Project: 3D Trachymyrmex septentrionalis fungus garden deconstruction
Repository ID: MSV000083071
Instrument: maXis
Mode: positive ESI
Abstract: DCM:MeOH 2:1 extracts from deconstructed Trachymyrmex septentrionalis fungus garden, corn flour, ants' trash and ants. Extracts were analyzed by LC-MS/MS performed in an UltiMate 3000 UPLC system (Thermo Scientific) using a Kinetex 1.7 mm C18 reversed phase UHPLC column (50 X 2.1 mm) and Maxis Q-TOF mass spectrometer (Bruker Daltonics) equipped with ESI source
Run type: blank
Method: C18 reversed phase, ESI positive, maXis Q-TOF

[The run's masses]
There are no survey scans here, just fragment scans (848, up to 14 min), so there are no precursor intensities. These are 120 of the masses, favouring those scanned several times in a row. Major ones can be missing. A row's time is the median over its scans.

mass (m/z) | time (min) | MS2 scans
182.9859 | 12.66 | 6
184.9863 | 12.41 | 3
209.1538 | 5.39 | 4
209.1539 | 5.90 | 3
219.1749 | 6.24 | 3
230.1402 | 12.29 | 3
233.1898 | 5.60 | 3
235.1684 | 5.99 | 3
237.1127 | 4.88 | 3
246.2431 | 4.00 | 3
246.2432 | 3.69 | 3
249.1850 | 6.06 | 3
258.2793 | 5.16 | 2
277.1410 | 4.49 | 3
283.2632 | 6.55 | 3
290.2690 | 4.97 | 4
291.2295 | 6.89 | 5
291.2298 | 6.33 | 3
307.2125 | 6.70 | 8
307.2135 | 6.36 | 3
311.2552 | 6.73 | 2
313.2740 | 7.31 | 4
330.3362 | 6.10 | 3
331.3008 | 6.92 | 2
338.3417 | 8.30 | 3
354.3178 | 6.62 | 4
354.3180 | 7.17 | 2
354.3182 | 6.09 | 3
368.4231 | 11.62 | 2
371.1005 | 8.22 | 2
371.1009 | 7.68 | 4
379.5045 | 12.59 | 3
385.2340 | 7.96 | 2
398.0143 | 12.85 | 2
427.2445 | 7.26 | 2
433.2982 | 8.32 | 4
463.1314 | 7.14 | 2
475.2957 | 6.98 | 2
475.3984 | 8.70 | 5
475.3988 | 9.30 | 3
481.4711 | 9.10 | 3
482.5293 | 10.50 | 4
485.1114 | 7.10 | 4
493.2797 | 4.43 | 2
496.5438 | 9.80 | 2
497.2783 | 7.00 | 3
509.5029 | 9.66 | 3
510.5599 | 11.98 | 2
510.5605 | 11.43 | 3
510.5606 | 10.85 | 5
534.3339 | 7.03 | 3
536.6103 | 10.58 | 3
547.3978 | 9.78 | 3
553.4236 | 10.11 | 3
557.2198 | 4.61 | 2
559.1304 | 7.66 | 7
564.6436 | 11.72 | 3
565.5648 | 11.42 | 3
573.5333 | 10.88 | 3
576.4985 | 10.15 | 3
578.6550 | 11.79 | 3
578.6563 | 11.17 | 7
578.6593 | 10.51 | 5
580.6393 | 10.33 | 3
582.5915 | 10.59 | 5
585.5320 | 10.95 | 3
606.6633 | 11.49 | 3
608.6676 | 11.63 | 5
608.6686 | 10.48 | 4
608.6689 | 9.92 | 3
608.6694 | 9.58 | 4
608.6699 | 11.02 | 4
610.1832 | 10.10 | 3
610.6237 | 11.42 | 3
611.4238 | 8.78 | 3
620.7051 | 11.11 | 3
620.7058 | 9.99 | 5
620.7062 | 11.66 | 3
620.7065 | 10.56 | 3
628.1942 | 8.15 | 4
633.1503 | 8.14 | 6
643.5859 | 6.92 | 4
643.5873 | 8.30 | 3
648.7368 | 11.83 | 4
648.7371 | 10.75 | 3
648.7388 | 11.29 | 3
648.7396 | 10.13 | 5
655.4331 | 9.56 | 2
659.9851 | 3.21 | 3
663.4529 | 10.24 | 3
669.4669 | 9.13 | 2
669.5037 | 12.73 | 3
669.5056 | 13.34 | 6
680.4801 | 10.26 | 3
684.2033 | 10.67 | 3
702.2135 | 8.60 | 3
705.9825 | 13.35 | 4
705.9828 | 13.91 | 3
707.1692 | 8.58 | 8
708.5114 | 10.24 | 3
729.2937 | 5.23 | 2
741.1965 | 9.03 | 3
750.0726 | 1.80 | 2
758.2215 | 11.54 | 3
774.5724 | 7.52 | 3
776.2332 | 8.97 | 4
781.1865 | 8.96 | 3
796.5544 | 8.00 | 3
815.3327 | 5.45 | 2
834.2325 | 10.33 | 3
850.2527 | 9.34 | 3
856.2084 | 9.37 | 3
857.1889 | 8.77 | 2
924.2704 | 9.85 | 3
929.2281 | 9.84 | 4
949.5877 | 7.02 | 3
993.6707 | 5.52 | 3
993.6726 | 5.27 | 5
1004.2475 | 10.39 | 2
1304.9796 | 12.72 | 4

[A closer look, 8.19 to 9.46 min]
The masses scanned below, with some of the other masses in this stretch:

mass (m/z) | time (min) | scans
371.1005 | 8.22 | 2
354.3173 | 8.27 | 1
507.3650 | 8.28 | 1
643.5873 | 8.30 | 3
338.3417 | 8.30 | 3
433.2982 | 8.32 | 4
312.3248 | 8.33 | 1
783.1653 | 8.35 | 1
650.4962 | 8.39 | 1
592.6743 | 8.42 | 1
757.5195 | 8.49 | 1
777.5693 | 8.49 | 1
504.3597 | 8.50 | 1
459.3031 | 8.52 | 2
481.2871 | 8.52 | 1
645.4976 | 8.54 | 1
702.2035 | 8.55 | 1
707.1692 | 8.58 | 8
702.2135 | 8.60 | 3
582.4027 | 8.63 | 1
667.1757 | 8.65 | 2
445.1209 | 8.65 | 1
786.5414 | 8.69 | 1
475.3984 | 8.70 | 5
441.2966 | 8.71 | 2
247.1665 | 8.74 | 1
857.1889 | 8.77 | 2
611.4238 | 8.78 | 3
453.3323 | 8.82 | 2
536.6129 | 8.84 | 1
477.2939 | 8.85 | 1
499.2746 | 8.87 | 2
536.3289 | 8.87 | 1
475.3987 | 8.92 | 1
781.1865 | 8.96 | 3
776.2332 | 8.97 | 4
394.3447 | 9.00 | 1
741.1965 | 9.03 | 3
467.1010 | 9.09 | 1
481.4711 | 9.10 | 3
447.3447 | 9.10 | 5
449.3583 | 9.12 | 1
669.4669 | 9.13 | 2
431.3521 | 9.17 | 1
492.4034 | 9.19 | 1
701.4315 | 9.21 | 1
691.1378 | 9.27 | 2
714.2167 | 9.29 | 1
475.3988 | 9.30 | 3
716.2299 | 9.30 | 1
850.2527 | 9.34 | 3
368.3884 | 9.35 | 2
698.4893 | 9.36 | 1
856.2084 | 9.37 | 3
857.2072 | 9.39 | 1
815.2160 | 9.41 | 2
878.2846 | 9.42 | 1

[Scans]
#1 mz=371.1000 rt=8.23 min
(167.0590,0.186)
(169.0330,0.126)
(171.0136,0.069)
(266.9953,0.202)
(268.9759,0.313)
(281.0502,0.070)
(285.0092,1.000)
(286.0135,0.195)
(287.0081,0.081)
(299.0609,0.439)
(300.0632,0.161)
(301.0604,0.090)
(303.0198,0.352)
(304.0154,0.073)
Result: Likely siloxane background ion.

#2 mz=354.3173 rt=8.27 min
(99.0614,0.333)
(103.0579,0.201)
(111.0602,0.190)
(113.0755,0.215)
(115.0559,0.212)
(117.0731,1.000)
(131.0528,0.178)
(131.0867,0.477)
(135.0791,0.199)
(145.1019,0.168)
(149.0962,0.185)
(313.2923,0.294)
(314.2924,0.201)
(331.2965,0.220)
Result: By mass alone: 145.1019 C11H13+, 131.0867 C10H11+. No confident formula. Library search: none.

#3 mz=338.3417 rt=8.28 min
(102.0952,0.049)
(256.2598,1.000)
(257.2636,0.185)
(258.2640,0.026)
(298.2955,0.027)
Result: Ion formula C22H44NO+; adduct and structure open. This scan alone may not settle the call. Much of the strong signal is not assigned to this ion.

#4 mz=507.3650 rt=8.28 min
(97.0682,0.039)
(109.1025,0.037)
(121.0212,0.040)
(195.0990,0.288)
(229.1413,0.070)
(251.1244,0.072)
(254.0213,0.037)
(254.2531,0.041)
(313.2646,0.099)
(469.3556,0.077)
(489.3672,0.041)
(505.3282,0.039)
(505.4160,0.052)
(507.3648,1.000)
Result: Best ion formula, uncertain: C28H52NaO6+.

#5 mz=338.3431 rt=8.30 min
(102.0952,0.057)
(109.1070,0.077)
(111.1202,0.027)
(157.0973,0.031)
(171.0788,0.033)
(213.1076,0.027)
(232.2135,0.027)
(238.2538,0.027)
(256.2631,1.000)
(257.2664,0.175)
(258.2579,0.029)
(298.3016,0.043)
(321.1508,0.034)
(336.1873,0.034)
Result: Tentatively N-cyclohexylhexadecanamide, CCCCCCCCCCCCCCCC(=O)NC1CCCCC1 or a related isomer (C22H43NO, [M+H]+). This scan alone may not settle the call.
Annotated peaks:
- m/z 256.2631 C16H34NO+

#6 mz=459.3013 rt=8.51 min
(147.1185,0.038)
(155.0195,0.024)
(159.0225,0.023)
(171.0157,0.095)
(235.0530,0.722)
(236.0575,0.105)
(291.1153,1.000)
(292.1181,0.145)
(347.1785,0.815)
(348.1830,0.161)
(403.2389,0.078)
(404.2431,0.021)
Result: Likely formula C28H43O3P ([M+H]+, ion C28H44O3P+).
Annotated peaks:
- m/z 235.0530 C12H12O3P+
- m/z 291.1153 C16H20O3P+
- m/z 347.1785 C20H28O3P+
- m/z 403.2389 C24H36O3P+
Possible structures for C28H43O3P [M+H]+ (probability):
- bis(2,4-ditert-butylphenyl) hydrogen phosphite, CC(C)(C)c1ccc(OP(O)Oc2ccc(C(C)(C)C)cc2C(C)(C)C)c(C(C)(C)C)c1 (0.49)
- bis(3,5-ditert-butylphenyl) hydrogen phosphite, CC(C)(C)c1cc(OP(O)Oc2cc(C(C)(C)C)cc(C(C)(C)C)c2)cc(C(C)(C)C)c1 (0.03)
- bis(3,4-ditert-butylphenyl) hydrogen phosphite, CC(C)(C)c1ccc(OP(O)Oc2ccc(C(C)(C)C)c(C(C)(C)C)c2)cc1C(C)(C)C (0.03)
- something else (0.45)

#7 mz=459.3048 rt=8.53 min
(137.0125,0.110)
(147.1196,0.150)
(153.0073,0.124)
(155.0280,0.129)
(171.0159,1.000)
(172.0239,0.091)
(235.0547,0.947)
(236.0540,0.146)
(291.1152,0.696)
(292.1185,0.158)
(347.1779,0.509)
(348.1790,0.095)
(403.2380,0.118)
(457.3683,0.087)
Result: Ion formula C28H44O3P+; adduct and structure open. This scan alone may not settle the call.

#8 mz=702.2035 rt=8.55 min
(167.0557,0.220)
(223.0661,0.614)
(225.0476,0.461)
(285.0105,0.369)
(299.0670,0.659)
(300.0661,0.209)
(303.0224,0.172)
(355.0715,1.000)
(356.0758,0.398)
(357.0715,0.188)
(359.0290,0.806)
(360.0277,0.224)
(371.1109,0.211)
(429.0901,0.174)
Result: Likely siloxane background ion.

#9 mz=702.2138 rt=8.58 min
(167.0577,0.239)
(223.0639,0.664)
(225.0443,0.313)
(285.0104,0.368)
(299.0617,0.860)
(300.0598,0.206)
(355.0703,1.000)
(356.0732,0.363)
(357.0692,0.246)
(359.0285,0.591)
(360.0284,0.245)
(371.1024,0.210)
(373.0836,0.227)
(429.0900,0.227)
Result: Likely siloxane background ion.

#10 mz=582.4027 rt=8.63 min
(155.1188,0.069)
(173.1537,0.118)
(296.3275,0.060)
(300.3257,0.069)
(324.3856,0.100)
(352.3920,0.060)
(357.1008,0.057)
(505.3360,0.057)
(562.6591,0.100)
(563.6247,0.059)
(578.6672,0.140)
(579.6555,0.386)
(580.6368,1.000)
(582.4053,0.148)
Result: By mass alone: 155.1188 C8H15N2O+. No confident formula. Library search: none.

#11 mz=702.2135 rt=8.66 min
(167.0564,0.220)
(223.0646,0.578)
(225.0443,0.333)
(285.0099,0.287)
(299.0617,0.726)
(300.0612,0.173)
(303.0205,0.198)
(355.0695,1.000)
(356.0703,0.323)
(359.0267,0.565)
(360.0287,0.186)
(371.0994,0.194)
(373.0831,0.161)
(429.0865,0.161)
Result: Likely siloxane background ion.

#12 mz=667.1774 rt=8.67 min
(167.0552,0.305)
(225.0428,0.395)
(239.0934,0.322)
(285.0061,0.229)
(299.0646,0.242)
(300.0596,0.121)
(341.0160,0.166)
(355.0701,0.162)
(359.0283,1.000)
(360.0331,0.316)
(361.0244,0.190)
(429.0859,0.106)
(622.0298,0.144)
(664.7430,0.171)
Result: Likely siloxane background ion.

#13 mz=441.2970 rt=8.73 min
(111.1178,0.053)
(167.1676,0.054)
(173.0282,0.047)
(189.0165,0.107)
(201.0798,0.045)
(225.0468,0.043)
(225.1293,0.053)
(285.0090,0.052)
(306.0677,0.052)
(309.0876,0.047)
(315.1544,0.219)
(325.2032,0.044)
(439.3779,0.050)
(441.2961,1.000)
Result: Likely formula C26H42O4 ([M+Na]+, ion C26H42NaO4+).

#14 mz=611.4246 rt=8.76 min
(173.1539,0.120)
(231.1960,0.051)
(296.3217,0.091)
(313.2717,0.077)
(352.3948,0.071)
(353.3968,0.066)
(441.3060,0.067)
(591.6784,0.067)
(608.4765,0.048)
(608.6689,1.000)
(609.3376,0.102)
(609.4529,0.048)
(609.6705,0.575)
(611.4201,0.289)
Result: Best ion formula, uncertain: C36H60NaO6+. This scan alone may not settle the call. Much of the strong signal is not assigned to this ion.

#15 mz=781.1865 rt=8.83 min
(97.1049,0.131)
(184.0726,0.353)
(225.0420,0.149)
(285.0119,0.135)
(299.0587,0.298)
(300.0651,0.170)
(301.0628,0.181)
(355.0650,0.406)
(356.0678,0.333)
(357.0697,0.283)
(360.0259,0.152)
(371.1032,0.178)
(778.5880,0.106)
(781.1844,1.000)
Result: Likely siloxane background ion. This scan alone may not settle the call.

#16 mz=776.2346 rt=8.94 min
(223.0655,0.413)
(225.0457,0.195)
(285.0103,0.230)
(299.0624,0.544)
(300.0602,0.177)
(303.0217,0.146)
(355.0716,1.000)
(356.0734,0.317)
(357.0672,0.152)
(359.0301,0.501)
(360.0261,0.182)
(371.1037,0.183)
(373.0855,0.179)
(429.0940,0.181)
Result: Likely siloxane background ion.

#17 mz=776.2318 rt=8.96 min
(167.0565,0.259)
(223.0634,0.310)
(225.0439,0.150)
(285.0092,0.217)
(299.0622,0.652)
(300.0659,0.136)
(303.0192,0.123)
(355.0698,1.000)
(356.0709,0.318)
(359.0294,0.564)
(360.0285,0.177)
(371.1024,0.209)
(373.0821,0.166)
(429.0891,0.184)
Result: Likely siloxane background ion.

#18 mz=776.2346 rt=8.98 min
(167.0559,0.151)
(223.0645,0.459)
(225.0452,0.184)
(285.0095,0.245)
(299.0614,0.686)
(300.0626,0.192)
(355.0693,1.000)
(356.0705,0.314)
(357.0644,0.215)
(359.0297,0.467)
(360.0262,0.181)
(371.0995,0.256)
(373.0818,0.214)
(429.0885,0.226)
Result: Likely siloxane background ion.

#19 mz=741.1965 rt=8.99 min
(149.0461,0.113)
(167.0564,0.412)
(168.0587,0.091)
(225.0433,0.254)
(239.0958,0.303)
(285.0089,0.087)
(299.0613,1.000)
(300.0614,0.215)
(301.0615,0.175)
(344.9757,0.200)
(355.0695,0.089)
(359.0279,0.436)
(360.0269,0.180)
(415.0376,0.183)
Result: Likely siloxane background ion.

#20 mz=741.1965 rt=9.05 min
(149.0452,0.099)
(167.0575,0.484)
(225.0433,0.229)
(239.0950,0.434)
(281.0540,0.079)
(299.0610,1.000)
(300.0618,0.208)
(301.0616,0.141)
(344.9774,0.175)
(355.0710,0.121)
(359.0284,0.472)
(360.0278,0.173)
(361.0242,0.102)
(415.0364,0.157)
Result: Likely siloxane background ion.

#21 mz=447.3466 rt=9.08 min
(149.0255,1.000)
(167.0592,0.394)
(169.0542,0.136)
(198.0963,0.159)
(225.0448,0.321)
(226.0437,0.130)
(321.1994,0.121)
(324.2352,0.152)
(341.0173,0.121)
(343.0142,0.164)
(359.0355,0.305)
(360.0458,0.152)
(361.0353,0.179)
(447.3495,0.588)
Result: Best ion formula, uncertain: C28H47O4+. Much of the strong signal is not assigned to this ion.

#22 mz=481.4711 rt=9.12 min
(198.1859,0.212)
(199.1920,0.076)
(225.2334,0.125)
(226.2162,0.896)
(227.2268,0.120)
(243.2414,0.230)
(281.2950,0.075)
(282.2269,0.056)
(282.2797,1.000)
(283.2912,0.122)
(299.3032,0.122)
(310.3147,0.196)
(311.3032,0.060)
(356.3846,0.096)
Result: Tentative formulas, best first: C30H61N2O2+, score 0.21. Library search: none.

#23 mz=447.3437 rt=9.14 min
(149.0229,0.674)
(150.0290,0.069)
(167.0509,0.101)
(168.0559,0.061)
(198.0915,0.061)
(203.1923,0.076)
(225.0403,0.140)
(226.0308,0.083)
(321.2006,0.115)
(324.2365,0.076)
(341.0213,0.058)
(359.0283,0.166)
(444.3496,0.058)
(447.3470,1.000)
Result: Best ion formula, uncertain: C28H47O4+. This scan alone may not settle the call.

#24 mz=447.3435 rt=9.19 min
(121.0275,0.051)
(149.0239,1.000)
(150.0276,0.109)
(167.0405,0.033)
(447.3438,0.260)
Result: Best ion formula, uncertain: C28H47O4+. This scan alone may not settle the call.
Annotated peaks:
- m/z 149.0239 C8H5O3+
- m/z 447.3438 C28H47O4+ precursor

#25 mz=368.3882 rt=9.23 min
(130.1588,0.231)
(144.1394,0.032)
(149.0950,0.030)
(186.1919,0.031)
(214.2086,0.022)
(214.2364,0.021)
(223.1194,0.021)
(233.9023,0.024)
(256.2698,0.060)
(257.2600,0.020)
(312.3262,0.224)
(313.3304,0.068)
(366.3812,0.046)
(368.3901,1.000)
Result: Best ion formula, uncertain: C24H50NO+. This scan alone may not settle the call.
Annotated peaks:
- m/z 130.1588 C8H20N+
- m/z 144.1394 C8H18NO+
- m/z 312.3262 C20H42NO+
- m/z 368.3901 C24H50NO+ precursor

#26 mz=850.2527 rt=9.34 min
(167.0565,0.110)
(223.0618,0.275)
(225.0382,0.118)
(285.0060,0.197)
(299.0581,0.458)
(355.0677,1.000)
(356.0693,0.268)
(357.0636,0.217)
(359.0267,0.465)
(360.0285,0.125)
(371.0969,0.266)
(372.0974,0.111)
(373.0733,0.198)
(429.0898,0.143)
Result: Likely siloxane background ion.

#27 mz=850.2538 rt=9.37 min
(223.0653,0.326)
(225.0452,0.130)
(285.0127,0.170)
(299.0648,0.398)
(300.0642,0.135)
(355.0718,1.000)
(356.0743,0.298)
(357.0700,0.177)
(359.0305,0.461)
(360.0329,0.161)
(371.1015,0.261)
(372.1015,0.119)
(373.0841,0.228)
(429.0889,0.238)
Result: Likely siloxane background ion.

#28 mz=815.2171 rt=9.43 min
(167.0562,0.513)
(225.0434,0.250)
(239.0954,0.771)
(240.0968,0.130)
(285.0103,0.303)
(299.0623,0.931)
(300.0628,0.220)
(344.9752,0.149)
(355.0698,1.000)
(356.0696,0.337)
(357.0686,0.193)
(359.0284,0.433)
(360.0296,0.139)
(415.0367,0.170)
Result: Likely siloxane background ion.

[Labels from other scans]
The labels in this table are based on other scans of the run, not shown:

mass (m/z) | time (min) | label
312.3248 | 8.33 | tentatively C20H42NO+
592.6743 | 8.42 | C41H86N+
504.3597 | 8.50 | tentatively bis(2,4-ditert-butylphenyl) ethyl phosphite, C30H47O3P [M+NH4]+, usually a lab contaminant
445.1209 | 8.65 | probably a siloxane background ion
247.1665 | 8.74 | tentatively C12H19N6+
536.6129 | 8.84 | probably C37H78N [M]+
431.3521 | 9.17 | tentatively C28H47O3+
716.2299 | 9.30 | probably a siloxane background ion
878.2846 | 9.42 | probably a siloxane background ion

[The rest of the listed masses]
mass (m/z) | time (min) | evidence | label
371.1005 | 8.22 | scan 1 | probably a siloxane background ion
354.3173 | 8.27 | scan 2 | no label
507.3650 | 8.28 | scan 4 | tentatively C28H52NaO6+
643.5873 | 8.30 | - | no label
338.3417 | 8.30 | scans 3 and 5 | tentatively N-cyclohexylhexadecanamide or an isomer, C22H43NO [M+H]+, usually a lab contaminant
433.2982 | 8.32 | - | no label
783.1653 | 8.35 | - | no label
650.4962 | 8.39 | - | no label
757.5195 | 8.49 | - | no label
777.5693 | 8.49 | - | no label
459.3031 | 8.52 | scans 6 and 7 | probably C28H43O3P [M+H]+
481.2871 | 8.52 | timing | probably [M+Na]+ of the molecule that gives 459.3031 (C28H43O3P)
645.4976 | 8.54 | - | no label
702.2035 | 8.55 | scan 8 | probably a siloxane background ion
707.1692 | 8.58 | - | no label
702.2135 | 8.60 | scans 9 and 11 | probably a siloxane background ion
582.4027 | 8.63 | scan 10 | no label
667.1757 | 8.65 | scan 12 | probably a siloxane background ion
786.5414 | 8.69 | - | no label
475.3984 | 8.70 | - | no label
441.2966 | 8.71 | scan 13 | probably C26H42O4 [M+Na]+
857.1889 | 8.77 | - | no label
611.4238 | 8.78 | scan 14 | tentatively C36H60NaO6+ (the spectrum may be mixed)
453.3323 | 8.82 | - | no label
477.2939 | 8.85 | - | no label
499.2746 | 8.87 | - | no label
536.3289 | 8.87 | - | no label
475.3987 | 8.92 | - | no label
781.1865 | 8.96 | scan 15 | probably a siloxane background ion
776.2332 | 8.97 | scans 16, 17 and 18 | probably a siloxane background ion
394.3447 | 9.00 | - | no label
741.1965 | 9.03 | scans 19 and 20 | probably a siloxane background ion
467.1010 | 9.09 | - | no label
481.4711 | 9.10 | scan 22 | no label
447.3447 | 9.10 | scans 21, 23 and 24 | tentatively C28H47O4+ (the spectrum may be mixed)
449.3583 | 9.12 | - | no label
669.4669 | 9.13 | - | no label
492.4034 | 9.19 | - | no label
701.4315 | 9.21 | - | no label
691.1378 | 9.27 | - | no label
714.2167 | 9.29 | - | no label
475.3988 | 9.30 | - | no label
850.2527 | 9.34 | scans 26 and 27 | probably a siloxane background ion
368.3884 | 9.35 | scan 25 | tentatively C24H50NO+
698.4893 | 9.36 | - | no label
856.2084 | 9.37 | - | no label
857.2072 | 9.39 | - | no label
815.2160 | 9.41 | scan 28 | probably a siloxane background ion

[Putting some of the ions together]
- At 8.52 min, 2 masses probably come from one molecule, C28H43O3P: 459.3031 [M+H]+ and 481.2871 [M+Na]+.